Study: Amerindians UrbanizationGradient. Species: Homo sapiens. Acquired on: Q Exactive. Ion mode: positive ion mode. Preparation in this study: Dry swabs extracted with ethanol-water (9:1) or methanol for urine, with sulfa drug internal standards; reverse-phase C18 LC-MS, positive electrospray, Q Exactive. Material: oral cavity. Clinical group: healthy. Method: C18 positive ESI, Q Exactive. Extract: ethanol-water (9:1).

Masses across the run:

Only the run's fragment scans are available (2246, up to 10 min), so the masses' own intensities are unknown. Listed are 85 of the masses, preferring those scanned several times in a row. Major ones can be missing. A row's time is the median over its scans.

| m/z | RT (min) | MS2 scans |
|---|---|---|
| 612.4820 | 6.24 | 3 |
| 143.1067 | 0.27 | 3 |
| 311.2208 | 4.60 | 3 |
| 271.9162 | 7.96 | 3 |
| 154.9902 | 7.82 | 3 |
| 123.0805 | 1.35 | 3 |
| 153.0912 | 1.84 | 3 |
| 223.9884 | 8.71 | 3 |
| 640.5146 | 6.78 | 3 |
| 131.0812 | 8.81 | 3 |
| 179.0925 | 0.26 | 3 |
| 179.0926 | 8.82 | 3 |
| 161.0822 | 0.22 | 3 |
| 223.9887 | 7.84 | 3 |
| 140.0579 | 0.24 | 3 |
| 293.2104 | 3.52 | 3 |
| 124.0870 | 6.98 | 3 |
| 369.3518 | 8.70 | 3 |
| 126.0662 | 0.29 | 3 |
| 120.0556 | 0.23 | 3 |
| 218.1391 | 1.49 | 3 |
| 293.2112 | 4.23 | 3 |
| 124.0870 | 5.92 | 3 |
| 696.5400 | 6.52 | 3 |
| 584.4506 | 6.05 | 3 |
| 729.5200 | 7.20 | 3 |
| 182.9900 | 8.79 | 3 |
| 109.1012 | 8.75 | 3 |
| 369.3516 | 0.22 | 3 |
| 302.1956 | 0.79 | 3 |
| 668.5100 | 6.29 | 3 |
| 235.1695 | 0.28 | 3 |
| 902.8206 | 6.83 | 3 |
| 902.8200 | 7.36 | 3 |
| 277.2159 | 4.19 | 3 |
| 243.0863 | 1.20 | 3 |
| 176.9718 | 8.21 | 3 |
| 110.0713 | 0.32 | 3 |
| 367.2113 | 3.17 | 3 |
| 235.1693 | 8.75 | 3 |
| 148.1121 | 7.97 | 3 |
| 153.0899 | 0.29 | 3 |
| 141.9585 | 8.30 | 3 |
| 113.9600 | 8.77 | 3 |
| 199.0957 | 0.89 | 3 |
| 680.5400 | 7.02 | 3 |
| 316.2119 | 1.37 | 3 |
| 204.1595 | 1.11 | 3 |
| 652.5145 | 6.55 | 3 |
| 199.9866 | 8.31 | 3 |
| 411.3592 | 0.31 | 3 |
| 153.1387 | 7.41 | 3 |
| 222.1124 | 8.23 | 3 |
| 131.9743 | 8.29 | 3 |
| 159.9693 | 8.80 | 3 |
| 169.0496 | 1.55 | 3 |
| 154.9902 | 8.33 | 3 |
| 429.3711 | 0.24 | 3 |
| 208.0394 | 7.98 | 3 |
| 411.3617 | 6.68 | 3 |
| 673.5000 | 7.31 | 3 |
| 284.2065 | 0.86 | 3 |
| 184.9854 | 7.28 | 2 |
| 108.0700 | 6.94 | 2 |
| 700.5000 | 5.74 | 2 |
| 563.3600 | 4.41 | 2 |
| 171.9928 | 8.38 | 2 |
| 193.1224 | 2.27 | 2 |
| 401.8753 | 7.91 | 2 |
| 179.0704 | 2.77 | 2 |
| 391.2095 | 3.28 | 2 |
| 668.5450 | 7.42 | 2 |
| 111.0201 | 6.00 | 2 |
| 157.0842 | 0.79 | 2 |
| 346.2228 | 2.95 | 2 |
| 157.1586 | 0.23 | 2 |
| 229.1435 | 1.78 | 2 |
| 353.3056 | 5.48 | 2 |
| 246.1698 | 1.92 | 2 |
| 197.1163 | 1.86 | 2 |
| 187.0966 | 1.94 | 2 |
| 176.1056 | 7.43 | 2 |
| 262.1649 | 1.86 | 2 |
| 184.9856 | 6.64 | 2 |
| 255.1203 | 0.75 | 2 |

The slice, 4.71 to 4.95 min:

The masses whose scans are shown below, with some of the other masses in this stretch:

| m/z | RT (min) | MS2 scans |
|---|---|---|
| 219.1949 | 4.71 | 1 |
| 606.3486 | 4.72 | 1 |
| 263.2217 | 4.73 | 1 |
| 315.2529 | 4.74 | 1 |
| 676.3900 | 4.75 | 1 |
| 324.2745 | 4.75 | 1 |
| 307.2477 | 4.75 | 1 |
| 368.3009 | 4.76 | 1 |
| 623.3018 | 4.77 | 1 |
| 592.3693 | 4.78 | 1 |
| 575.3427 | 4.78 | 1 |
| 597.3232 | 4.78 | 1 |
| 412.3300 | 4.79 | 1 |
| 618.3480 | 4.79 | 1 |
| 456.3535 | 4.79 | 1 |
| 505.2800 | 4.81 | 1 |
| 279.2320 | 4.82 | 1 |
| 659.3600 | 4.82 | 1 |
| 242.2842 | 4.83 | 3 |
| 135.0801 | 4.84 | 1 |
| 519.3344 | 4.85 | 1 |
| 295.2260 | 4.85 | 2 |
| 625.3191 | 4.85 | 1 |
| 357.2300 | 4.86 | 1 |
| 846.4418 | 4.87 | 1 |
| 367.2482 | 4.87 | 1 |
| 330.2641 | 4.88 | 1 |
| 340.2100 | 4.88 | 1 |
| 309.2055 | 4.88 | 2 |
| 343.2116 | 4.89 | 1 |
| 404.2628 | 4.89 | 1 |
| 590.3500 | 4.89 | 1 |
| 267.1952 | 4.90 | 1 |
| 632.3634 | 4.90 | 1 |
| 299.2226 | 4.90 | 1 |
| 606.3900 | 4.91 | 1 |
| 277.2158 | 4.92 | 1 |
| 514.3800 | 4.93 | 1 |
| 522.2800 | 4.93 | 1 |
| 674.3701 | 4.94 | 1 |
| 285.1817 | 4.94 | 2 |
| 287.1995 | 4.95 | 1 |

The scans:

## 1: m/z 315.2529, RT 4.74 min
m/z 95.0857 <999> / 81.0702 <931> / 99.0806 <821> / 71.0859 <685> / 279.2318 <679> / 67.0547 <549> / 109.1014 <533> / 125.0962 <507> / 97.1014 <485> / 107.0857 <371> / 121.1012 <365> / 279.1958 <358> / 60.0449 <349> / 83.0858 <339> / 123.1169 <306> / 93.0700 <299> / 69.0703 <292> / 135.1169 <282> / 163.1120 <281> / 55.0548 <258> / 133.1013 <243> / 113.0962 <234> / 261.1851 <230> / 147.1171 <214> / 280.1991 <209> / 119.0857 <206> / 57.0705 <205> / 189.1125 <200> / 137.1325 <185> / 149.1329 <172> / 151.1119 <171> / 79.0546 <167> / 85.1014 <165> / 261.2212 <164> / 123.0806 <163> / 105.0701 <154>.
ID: C18H35O4+; most likely C18H34O4 as [M+H]+. No structure assigned. Confidence 0.96. Likely class: Fatty Acyls.
Assigned peaks:
  m/z 279.2318 C18H31O2+ loss of 2 H2O
  m/z 261.2212 C18H29O+ loss of 3 H2O
  m/z 189.1125 C9H17O4+
  m/z 163.1120 C11H15O+
  m/z 151.1119 C10H15O+
  m/z 149.1329 C11H17+
  m/z 147.1171 C11H15+
  m/z 137.1325 C10H17+
  m/z 135.1169 C10H15+
  m/z 123.1169 C9H15+
  m/z 119.0857 C9H11+
  m/z 113.0962 C7H13O+
  m/z 109.1014 C8H13+
  m/z 107.0857 C8H11+
  m/z 105.0701 C8H9+
  m/z 99.0806 C6H11O+
  m/z 97.1014 C7H13+
  m/z 95.0857 C7H11+
  m/z 93.0700 C7H9+
  m/z 85.1014 C6H13+
  m/z 83.0858 C6H11+
  m/z 81.0702 C6H9+
  m/z 79.0546 C6H7+
  m/z 71.0859 C5H11+
  m/z 69.0703 C5H9+
  m/z 67.0547 C5H7+
  m/z 57.0705 C4H9+
  m/z 55.0548 C4H7+

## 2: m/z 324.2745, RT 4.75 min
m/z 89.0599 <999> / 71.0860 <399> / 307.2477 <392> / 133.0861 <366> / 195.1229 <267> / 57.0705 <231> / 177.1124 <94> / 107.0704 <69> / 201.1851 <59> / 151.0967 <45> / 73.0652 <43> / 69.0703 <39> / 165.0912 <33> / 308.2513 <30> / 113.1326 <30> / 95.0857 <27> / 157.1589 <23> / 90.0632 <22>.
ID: Tentatively CCCCCCCCOCCOCCOCCOCCO (C16H34O5, [M+NH4]+). Confidence 0.64. Likely class: Organooxygen compounds.
Assigned peaks:
  m/z 307.2477 C16H35O5+ loss of NH3
  m/z 195.1229 C8H19O5+
  m/z 177.1124 C8H17O4+
  m/z 151.0967 C6H15O4+
  m/z 107.0704 C4H11O3+
  m/z 89.0599 C4H9O2+
  m/z 73.0652 C4H9O+
  m/z 71.0860 C5H11+
  m/z 57.0705 C4H9+
Chance of each structure for C16H34O5 [M+NH4]+:
  CCCCCCCCOCCOCCOCCOCCO: 0.64
  other: 0.36

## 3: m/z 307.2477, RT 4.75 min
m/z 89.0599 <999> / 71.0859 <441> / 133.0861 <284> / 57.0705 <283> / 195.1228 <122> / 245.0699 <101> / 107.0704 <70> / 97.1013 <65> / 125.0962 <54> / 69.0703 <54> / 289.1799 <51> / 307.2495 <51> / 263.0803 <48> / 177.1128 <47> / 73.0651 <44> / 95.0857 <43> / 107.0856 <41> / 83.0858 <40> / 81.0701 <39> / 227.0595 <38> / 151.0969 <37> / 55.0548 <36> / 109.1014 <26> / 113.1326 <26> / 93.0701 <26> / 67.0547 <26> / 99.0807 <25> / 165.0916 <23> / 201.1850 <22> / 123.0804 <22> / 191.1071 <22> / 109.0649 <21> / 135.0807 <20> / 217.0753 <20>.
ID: Comes out with scan 2, and together they fit one molecule, C16H34O5, as [M+NH4]+ there and [M+H]+ here. That would make the ion C16H35O5+.
Assigned peaks:
  m/z 307.2495 C16H35O5+ (precursor)
  m/z 195.1228 C8H19O5+
  m/z 177.1128 C8H17O4+
  m/z 107.0856 C8H11+
  m/z 107.0704 C4H11O3+
  m/z 97.1013 C7H13+
  m/z 95.0857 C7H11+
  m/z 89.0599 C4H9O2+
  m/z 83.0858 C6H11+
  m/z 73.0651 C4H9O+
  m/z 71.0859 C5H11+
  m/z 69.0703 C5H9+
  m/z 57.0705 C4H9+

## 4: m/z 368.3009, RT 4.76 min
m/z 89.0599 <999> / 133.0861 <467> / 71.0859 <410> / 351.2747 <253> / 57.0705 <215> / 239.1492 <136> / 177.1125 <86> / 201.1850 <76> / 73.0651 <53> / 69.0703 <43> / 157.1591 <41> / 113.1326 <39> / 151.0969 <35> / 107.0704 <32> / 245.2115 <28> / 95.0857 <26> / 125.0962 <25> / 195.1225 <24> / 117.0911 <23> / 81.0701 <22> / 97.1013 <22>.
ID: C18H42NO6+; most likely C18H38O6 as [M+NH4]+. No structure assigned. Confidence 1.00.
Assigned peaks:
  m/z 351.2747 C18H39O6+ loss of NH3
  m/z 239.1492 C10H23O6+
  m/z 201.1850 C12H25O2+
  m/z 177.1125 C8H17O4+
  m/z 157.1591 C10H21O+
  m/z 89.0599 C4H9O2+
  m/z 73.0651 C4H9O+
  m/z 71.0859 C5H11+
  m/z 69.0703 C5H9+
  m/z 57.0705 C4H9+
Chance of each structure for C18H38O6 [M+NH4]+:
  3,6,9,12,15-Pentaoxatricosan-1-ol, CCCCCCCCOCCOCCOCCOCCOCCO: 0.29
  CCC(C)CCCCOCCOCCOCCOCCOCCO: 0.11
  other: 0.60

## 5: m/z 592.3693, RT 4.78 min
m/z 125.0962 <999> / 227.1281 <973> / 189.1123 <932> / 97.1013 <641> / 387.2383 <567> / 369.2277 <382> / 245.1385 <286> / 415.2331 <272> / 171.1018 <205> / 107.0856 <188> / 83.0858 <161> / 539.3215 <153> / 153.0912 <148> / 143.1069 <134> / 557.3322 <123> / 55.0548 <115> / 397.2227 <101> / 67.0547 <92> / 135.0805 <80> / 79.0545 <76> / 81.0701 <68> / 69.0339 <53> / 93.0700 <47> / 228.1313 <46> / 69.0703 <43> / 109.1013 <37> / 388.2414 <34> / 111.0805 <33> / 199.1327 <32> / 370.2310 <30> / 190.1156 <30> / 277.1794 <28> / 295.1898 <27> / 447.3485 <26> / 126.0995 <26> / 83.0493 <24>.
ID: C29H54NO11+; most likely C29H50O11 as [M+NH4]+. No structure assigned. Confidence 1.00.
Assigned peaks:
  m/z 557.3322 C29H49O10+ loss of H2O + NH3
  m/z 539.3215 C29H47O9+ loss of 2 H2O + NH3
  m/z 415.2331 C21H35O8+
  m/z 387.2383 C20H35O7+
  m/z 369.2277 C20H33O6+
  m/z 245.1385 C12H21O5+
  m/z 227.1281 C12H19O4+
  m/z 189.1123 C9H17O4+
  m/z 171.1018 C9H15O3+
  m/z 153.0912 C9H13O2+
  m/z 143.1069 C8H15O2+
  m/z 107.0856 C8H11+
  m/z 97.1013 C7H13+
  m/z 93.0700 C7H9+
  m/z 83.0858 C6H11+
  m/z 81.0701 C6H9+
  m/z 79.0545 C6H7+
  m/z 69.0703 C5H9+
  m/z 69.0339 C4H5O+
  m/z 67.0547 C5H7+
  m/z 55.0548 C4H7+

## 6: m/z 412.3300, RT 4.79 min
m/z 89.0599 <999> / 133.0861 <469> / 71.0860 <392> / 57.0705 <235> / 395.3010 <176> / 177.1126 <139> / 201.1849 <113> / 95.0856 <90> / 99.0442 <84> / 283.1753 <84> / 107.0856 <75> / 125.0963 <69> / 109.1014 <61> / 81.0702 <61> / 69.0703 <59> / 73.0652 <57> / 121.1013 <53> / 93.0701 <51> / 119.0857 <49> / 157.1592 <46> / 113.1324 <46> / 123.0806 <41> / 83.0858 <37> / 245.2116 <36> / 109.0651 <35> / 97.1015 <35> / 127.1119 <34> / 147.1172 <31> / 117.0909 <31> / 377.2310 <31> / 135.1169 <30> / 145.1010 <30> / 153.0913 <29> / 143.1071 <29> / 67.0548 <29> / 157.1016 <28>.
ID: C20H46NO7+; most likely C20H42O7 as [M+NH4]+. No structure assigned. Confidence 0.95.
Assigned peaks:
  m/z 395.3010 C20H43O7+ loss of NH3
  m/z 283.1753 C12H27O7+
  m/z 201.1849 C12H25O2+
  m/z 177.1126 C8H17O4+
  m/z 157.1592 C10H21O+
  m/z 119.0857 C9H11+
  m/z 113.1324 C8H17+
  m/z 109.1014 C8H13+
  m/z 107.0856 C8H11+
  m/z 99.0442 C5H7O2+
  m/z 95.0856 C7H11+
  m/z 93.0701 C7H9+
  m/z 89.0599 C4H9O2+
  m/z 81.0702 C6H9+
  m/z 73.0652 C4H9O+
  m/z 71.0860 C5H11+
  m/z 69.0703 C5H9+
  m/z 57.0705 C4H9+
Chance of each structure for C20H42O7 [M+NH4]+:
  CCCCCCCCOCCOCCOCCOCCOCCOCCO: 0.47
  CCCCC(CC)COCCOCCOCCOCCOCCOCCO: 0.04
  other: 0.49

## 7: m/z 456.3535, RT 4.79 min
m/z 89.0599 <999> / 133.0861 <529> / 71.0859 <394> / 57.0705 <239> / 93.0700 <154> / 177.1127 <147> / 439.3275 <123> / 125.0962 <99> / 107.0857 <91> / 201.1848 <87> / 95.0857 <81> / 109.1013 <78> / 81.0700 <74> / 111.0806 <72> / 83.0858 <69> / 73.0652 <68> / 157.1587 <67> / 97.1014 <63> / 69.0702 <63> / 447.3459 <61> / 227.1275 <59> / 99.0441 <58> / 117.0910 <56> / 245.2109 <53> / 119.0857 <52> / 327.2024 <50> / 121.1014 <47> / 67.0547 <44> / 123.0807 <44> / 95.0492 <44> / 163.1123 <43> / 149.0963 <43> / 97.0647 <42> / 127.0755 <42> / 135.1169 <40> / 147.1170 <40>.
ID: C22H50NO8+; most likely C22H46O8 as [M+NH4]+. No structure assigned. Confidence 0.99. Likely class: Organooxygen compounds.
Assigned peaks:
  m/z 439.3275 C22H47O8+ loss of NH3
  m/z 327.2024 C14H31O8+
  m/z 245.2109 C14H29O3+
  m/z 227.1275 C12H19O4+
  m/z 201.1848 C12H25O2+
  m/z 177.1127 C8H17O4+
  m/z 163.1123 C11H15O+
  m/z 157.1587 C10H21O+
  m/z 149.0963 C10H13O+
  m/z 147.1170 C11H15+
  m/z 135.1169 C10H15+
  m/z 127.0755 C7H11O2+
  m/z 119.0857 C9H11+
  m/z 117.0910 C6H13O2+
  m/z 111.0806 C7H11O+
  m/z 109.1013 C8H13+
  m/z 107.0857 C8H11+
  m/z 99.0441 C5H7O2+
  m/z 97.1014 C7H13+
  m/z 97.0647 C6H9O+
  m/z 95.0857 C7H11+
  m/z 95.0492 C6H7O+
  m/z 93.0700 C7H9+
  m/z 89.0599 C4H9O2+
  m/z 83.0858 C6H11+
  m/z 81.0700 C6H9+
  m/z 73.0652 C4H9O+
  m/z 71.0859 C5H11+
  m/z 69.0702 C5H9+
  m/z 67.0547 C5H7+
  m/z 57.0705 C4H9+
Chance of each structure for C22H46O8 [M+NH4]+:
  CCCCCCCCOCCOCCOCCOCCOCCOCCOCCO: 0.37
  CCCCC(CC)COCCOCCOCCOCCOCCOCCOCCO: 0.06
  other: 0.57

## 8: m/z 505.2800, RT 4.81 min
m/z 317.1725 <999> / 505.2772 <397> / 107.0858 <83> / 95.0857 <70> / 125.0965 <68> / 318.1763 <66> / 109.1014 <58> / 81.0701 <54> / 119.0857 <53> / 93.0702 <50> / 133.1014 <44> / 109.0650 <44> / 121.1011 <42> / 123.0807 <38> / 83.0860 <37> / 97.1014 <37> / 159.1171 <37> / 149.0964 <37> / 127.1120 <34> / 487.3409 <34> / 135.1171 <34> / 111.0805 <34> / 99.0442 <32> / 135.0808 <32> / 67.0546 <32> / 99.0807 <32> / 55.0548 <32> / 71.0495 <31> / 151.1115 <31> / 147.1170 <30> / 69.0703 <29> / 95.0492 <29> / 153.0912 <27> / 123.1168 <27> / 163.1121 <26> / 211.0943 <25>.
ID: C26H42NaO8+; most likely C26H42O8 as [M+Na]+. No structure assigned. Confidence 0.95.
Assigned peaks:
  m/z 505.2772 C26H42NaO8+ (precursor)
  m/z 317.1725 C17H26NaO4+
  m/z 119.0857 C9H11+
  m/z 109.1014 C8H13+
  m/z 109.0650 C7H9O+
  m/z 107.0858 C8H11+
  m/z 95.0857 C7H11+
  m/z 93.0702 C7H9+
  m/z 81.0701 C6H9+

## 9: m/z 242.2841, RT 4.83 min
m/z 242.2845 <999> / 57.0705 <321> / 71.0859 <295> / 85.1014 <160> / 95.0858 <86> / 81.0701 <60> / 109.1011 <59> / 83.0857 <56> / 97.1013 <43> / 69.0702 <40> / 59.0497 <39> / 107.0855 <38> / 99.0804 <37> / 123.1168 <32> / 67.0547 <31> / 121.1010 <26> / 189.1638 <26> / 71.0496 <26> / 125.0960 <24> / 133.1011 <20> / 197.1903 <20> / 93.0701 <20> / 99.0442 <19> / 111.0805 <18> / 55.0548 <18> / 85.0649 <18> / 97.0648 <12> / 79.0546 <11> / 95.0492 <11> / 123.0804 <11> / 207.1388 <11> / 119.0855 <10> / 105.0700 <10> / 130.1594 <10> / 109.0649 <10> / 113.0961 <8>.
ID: Ion formula C16H36N+; adduct and structure open. Confidence 1.00. Likely class: Organonitrogen compounds.
Assigned peaks:
  m/z 242.2845 C16H36N+ (precursor)
  m/z 97.1013 C7H13+
  m/z 85.1014 C6H13+
  m/z 83.0857 C6H11+
  m/z 71.0859 C5H11+
  m/z 69.0702 C5H9+
  m/z 57.0705 C4H9+
  m/z 55.0548 C4H7+

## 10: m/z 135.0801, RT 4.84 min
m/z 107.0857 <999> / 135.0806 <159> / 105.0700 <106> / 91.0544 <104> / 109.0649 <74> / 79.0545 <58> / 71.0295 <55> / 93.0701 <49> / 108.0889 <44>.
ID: Ion formula C9H11O+; adduct and structure open. Confidence 1.00. Likely class: Benzene and substituted derivatives.
Assigned peaks:
  m/z 109.0649 C7H9O+ loss of C2H2
  m/z 107.0857 C8H11+ loss of CO
  m/z 105.0700 C8H9+ loss of CH2O
  m/z 93.0701 C7H9+ loss of C2H2O
  m/z 91.0544 C7H7+ loss of C2H4O
  m/z 79.0545 C6H7+ loss of C3H4O

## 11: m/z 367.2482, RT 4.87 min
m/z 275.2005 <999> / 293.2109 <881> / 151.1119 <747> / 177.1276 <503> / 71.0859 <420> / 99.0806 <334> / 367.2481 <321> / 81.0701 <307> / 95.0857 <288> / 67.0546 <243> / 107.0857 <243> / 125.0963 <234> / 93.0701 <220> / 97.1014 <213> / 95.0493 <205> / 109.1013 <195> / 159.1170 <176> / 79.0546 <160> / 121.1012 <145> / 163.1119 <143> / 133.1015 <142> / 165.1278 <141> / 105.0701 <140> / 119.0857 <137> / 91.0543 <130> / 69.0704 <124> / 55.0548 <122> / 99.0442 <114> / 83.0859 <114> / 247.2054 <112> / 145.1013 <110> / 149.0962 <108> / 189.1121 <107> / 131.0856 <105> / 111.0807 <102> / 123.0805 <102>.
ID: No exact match. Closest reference: FA 18:2;O3 ([M+H-H2O]+ 311.2217), shifted by +56.0262 (+C3H4O). 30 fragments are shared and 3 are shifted. Ion formula C21H35O5+. Treat the relationship as a lead only.
Assigned peaks:
  m/z 367.2481 C21H35O5+ (precursor)
  m/z 293.2109 C18H29O3+ loss of C3H6O2
  m/z 275.2005 C18H27O2+ loss of C3H8O3
  m/z 177.1276 C12H17O+
  m/z 165.1278 C11H17O+
  m/z 163.1119 C11H15O+
  m/z 159.1170 C12H15+
  m/z 151.1119 C10H15O+
  m/z 149.0962 C10H13O+
  m/z 145.1013 C11H13+
  m/z 131.0856 C10H11+
  m/z 119.0857 C9H11+
  m/z 111.0807 C7H11O+
  m/z 109.1013 C8H13+
  m/z 107.0857 C8H11+
  m/z 105.0701 C8H9+
  m/z 97.1014 C7H13+
  m/z 95.0857 C7H11+
  m/z 95.0493 C6H7O+
  m/z 93.0701 C7H9+
  m/z 91.0543 C7H7+
  m/z 83.0859 C6H11+
  m/z 81.0701 C6H9+
  m/z 79.0546 C6H7+
  m/z 69.0704 C5H9+
  m/z 67.0546 C5H7+
  m/z 55.0548 C4H7+

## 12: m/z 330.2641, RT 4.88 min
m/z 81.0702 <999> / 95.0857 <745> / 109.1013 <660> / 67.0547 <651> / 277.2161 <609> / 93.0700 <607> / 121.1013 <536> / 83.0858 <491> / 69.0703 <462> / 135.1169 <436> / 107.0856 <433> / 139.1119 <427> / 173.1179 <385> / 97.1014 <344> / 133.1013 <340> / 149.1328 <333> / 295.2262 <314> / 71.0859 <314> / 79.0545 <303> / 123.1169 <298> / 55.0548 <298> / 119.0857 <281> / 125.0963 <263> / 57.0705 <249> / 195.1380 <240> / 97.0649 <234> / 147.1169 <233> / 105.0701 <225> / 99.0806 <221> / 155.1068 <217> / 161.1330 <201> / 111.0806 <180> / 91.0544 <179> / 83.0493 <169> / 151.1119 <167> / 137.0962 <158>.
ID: Ion formula C18H36NO4+; adduct and structure open. Confidence 1.00.
Assigned peaks:
  m/z 295.2262 C18H31O3+ loss of H2O + NH3
  m/z 277.2161 C18H29O2+ loss of 2 H2O + NH3
  m/z 173.1179 C9H17O3+
  m/z 161.1330 C12H17+
  m/z 155.1068 C9H15O2+
  m/z 151.1119 C10H15O+
  m/z 149.1328 C11H17+
  m/z 147.1169 C11H15+
  m/z 139.1119 C9H15O+
  m/z 137.0962 C9H13O+
  m/z 135.1169 C10H15+
  m/z 123.1169 C9H15+
  m/z 119.0857 C9H11+
  m/z 111.0806 C7H11O+
  m/z 109.1013 C8H13+
  m/z 107.0856 C8H11+
  m/z 105.0701 C8H9+
  m/z 99.0806 C6H11O+
  m/z 97.1014 C7H13+
  m/z 97.0649 C6H9O+
  m/z 95.0857 C7H11+
  m/z 93.0700 C7H9+
  m/z 91.0544 C7H7+
  m/z 83.0858 C6H11+
  m/z 83.0493 C5H7O+
  m/z 81.0702 C6H9+
  m/z 79.0545 C6H7+
  m/z 71.0859 C5H11+
  m/z 69.0703 C5H9+
  m/z 67.0547 C5H7+
  m/z 57.0705 C4H9+
  m/z 55.0548 C4H7+

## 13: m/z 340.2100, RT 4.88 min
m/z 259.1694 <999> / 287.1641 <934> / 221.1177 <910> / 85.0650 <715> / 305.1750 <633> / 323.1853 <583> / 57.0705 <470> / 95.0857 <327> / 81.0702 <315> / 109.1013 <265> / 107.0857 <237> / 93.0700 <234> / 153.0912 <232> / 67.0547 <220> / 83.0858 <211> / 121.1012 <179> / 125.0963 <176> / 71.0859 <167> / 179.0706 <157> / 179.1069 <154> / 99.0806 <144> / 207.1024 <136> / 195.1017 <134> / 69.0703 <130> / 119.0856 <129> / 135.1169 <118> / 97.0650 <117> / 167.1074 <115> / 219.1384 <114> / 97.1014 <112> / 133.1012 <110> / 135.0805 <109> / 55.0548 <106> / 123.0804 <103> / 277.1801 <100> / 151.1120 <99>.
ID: C18H30NO5+; most likely C18H26O5 as [M+NH4]+. No structure assigned. Confidence 0.98.
Assigned peaks:
  m/z 323.1853 C18H27O5+ loss of NH3
  m/z 305.1750 C18H25O4+ loss of H2O + NH3
  m/z 287.1641 C18H23O3+ loss of 2 H2O + NH3
  m/z 277.1801 C17H25O3+ loss of CH5NO2
  m/z 259.1694 C17H23O2+
  m/z 221.1177 C13H17O3+
  m/z 219.1384 C14H19O2+
  m/z 207.1024 C12H15O3+
  m/z 195.1017 C11H15O3+
  m/z 179.1069 C11H15O2+
  m/z 179.0706 C10H11O3+
  m/z 167.1074 C10H15O2+
  m/z 153.0912 C9H13O2+
  m/z 151.1120 C10H15O+
  m/z 135.1169 C10H15+
  m/z 119.0856 C9H11+
  m/z 109.1013 C8H13+
  m/z 107.0857 C8H11+
  m/z 99.0806 C6H11O+
  m/z 97.1014 C7H13+
  m/z 97.0650 C6H9O+
  m/z 95.0857 C7H11+
  m/z 93.0700 C7H9+
  m/z 85.0650 C5H9O+
  m/z 83.0858 C6H11+
  m/z 81.0702 C6H9+
  m/z 71.0859 C5H11+
  m/z 69.0703 C5H9+
  m/z 67.0547 C5H7+
  m/z 57.0705 C4H9+
  m/z 55.0548 C4H7+

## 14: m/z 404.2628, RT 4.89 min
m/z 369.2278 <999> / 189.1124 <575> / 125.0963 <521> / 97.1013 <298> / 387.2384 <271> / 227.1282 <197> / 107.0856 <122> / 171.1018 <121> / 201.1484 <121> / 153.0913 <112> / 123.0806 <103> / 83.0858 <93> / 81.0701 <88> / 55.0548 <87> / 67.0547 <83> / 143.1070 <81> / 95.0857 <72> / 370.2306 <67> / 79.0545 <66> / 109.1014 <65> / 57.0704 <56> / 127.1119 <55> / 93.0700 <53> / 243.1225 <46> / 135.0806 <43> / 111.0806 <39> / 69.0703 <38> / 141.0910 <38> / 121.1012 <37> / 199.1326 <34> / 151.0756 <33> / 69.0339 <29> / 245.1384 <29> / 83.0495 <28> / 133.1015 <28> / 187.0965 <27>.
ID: C20H38NO7+; most likely C20H34O7 as [M+NH4]+. No structure assigned. Confidence 0.96.
Assigned peaks:
  m/z 387.2384 C20H35O7+ loss of NH3
  m/z 369.2278 C20H33O6+ loss of H2O + NH3
  m/z 243.1225 C12H19O5+
  m/z 227.1282 C12H19O4+
  m/z 201.1484 C11H21O3+
  m/z 189.1124 C9H17O4+
  m/z 171.1018 C9H15O3+
  m/z 153.0913 C9H13O2+
  m/z 143.1070 C8H15O2+
  m/z 127.1119 C8H15O+
  m/z 109.1014 C8H13+
  m/z 107.0856 C8H11+
  m/z 97.1013 C7H13+
  m/z 95.0857 C7H11+
  m/z 93.0700 C7H9+
  m/z 83.0858 C6H11+
  m/z 81.0701 C6H9+
  m/z 79.0545 C6H7+
  m/z 67.0547 C5H7+
  m/z 57.0704 C4H9+
  m/z 55.0548 C4H7+

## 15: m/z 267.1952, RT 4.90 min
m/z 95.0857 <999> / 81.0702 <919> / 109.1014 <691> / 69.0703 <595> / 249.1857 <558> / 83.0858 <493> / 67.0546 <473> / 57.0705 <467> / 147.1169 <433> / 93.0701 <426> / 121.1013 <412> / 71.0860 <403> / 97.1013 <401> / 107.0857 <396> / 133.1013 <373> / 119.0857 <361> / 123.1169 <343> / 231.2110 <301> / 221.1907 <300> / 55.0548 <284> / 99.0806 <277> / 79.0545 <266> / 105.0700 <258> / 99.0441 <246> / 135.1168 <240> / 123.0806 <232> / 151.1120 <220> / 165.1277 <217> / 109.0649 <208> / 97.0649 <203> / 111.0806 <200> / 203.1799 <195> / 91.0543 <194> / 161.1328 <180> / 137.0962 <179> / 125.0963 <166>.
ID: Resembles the [M+H]+ spectrum of FA 18:3;O (m/z 295.2268); the precursor differs by -C2H4. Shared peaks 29, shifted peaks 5. So [M+H]+ of C16H26O3. Suggests C2H4 fewer (chain two carbons shorter). The link is tentative.
Assigned peaks:
  m/z 249.1857 C16H25O2+ loss of H2O
  m/z 165.1277 C11H17O+
  m/z 161.1328 C12H17+
  m/z 151.1120 C10H15O+
  m/z 147.1169 C11H15+
  m/z 137.0962 C9H13O+
  m/z 135.1168 C10H15+
  m/z 123.1169 C9H15+
  m/z 119.0857 C9H11+
  m/z 109.1014 C8H13+
  m/z 109.0649 C7H9O+
  m/z 107.0857 C8H11+
  m/z 105.0700 C8H9+
  m/z 99.0806 C6H11O+
  m/z 97.1013 C7H13+
  m/z 97.0649 C6H9O+
  m/z 95.0857 C7H11+
  m/z 93.0701 C7H9+
  m/z 91.0543 C7H7+
  m/z 83.0858 C6H11+
  m/z 81.0702 C6H9+
  m/z 79.0545 C6H7+
  m/z 71.0860 C5H11+
  m/z 69.0703 C5H9+
  m/z 67.0546 C5H7+
  m/z 57.0705 C4H9+
  m/z 55.0548 C4H7+

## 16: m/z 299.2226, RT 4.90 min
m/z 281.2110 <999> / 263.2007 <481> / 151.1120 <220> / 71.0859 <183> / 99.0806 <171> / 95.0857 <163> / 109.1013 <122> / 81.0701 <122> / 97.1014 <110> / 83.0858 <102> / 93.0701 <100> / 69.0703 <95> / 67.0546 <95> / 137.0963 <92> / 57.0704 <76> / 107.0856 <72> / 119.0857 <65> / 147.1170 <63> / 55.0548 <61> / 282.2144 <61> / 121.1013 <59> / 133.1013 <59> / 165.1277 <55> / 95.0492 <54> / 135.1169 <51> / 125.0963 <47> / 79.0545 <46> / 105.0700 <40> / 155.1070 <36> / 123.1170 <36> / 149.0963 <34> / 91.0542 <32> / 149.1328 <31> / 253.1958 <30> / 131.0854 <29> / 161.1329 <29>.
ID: C17H31O4+; most likely C17H30O4 as [M+H]+. No structure assigned. Confidence 0.86.
Assigned peaks:
  m/z 281.2110 C17H29O3+ loss of H2O
  m/z 263.2007 C17H27O2+ loss of 2 H2O
  m/z 165.1277 C11H17O+
  m/z 151.1120 C10H15O+
  m/z 147.1170 C11H15+
  m/z 137.0963 C9H13O+
  m/z 135.1169 C10H15+
  m/z 119.0857 C9H11+
  m/z 109.1013 C8H13+
  m/z 107.0856 C8H11+
  m/z 105.0700 C8H9+
  m/z 99.0806 C6H11O+
  m/z 97.1014 C7H13+
  m/z 95.0857 C7H11+
  m/z 95.0492 C6H7O+
  m/z 93.0701 C7H9+
  m/z 83.0858 C6H11+
  m/z 81.0701 C6H9+
  m/z 79.0545 C6H7+
  m/z 71.0859 C5H11+
  m/z 69.0703 C5H9+
  m/z 67.0546 C5H7+
  m/z 57.0704 C4H9+
  m/z 55.0548 C4H7+

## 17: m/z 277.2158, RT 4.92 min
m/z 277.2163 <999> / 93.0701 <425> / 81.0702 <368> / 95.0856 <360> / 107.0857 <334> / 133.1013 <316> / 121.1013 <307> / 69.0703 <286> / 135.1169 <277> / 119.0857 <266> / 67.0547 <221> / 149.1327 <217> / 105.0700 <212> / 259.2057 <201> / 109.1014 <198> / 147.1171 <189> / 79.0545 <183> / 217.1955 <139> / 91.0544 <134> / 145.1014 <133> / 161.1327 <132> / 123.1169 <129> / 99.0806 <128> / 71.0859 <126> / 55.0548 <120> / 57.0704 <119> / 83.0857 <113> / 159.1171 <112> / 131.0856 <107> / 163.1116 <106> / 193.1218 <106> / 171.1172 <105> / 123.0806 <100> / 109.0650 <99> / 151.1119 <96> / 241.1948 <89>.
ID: Ion formula C18H29O2+; adduct and structure open. Confidence 1.00.
Assigned peaks:
  m/z 277.2163 C18H29O2+ (precursor)
  m/z 259.2057 C18H27O+ loss of H2O
  m/z 241.1948 C18H25+ loss of 2 H2O
  m/z 217.1955 C16H25+ loss of C2H4O2
  m/z 193.1218 C12H17O2+ loss of C6H12
  m/z 163.1116 C11H15O+
  m/z 161.1327 C12H17+
  m/z 159.1171 C12H15+
  m/z 151.1119 C10H15O+
  m/z 149.1327 C11H17+
  m/z 147.1171 C11H15+
  m/z 145.1014 C11H13+
  m/z 135.1169 C10H15+
  m/z 131.0856 C10H11+
  m/z 123.1169 C9H15+
  m/z 119.0857 C9H11+
  m/z 109.1014 C8H13+
  m/z 109.0650 C7H9O+
  m/z 107.0857 C8H11+
  m/z 105.0700 C8H9+
  m/z 99.0806 C6H11O+
  m/z 95.0856 C7H11+
  m/z 93.0701 C7H9+
  m/z 91.0544 C7H7+
  m/z 83.0857 C6H11+
  m/z 81.0702 C6H9+
  m/z 79.0545 C6H7+
  m/z 71.0859 C5H11+
  m/z 69.0703 C5H9+
  m/z 67.0547 C5H7+
  m/z 57.0704 C4H9+
  m/z 55.0548 C4H7+

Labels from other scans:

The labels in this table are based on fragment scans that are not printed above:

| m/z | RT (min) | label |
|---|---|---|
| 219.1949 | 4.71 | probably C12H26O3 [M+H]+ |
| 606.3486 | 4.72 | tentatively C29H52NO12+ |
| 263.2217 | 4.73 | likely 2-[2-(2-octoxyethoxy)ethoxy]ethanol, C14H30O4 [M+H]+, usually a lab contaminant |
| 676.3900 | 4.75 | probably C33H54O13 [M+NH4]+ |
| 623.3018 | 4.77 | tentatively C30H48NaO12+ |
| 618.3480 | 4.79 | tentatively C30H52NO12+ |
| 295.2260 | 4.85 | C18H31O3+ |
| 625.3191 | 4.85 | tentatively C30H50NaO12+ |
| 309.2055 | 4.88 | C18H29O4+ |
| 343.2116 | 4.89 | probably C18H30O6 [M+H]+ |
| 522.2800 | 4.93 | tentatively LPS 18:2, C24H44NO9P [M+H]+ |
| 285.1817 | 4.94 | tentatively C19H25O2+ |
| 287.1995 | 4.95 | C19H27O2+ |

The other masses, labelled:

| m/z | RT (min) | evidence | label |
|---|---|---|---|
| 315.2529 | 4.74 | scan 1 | probably C18H34O4 [M+H]+ |
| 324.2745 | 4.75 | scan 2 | tentatively CCCCCCCCOCCOCCOCCOCCO, C16H34O5 [M+NH4]+, usually a lab contaminant |
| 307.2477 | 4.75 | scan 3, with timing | probably [M+H]+ of the molecule that gives 324.2745 (tentatively CCCCCCCCOCCOCCOCCOCCO), usually a lab contaminant |
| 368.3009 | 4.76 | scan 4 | probably C18H38O6 [M+NH4]+ |
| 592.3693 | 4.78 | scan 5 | probably C29H50O11 [M+NH4]+ |
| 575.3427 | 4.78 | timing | probably [M+H]+ of the molecule that gives 592.3693 (C29H50O11) |
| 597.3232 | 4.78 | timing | probably [M+Na]+ of the molecule that gives 592.3693 (C29H50O11) |
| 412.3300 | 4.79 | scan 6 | probably C20H42O7 [M+NH4]+ |
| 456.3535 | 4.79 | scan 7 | probably C22H46O8 [M+NH4]+ |
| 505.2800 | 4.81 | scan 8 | probably C26H42O8 [M+Na]+ |
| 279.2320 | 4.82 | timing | probably [M+H-2H2O]+ of the molecule that gives 315.2529 (C18H34O4) |
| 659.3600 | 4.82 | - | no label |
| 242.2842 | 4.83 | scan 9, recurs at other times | C16H36N+ (perhaps background, or a peak's tail) |
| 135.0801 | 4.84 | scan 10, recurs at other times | C9H11O+ (perhaps background, or a peak's tail) |
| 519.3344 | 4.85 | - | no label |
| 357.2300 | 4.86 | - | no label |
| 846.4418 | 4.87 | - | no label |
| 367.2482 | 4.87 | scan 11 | C21H35O5+ |
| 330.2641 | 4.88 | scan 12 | C18H36NO4+ |
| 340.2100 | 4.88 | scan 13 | probably C18H26O5 [M+NH4]+ |
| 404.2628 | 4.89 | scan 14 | probably C20H34O7 [M+NH4]+ |
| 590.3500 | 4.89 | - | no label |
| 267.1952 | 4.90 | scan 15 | probably C16H26O3 [M+H]+ |
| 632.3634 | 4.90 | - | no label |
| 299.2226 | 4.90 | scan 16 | probably C17H30O4 [M+H]+ |
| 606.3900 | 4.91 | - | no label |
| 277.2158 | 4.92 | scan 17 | C18H29O2+ |
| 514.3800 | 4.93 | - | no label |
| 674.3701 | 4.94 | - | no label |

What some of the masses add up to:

- At 4.74 min, 2 masses probably come from one molecule, C18H34O4: 315.2529 [M+H]+ and 279.2320 [M+H-2H2O]+.
- At 4.75 min, 2 masses probably come from one molecule, tentatively CCCCCCCCOCCOCCOCCOCCO (C16H34O5), usually a lab contaminant: 324.2745 [M+NH4]+ and 307.2477 [M+H]+.
- At 4.78 min, 3 masses probably come from one molecule, C29H50O11: 592.3693 [M+NH4]+, 575.3427 [M+H]+ and 597.3232 [M+Na]+.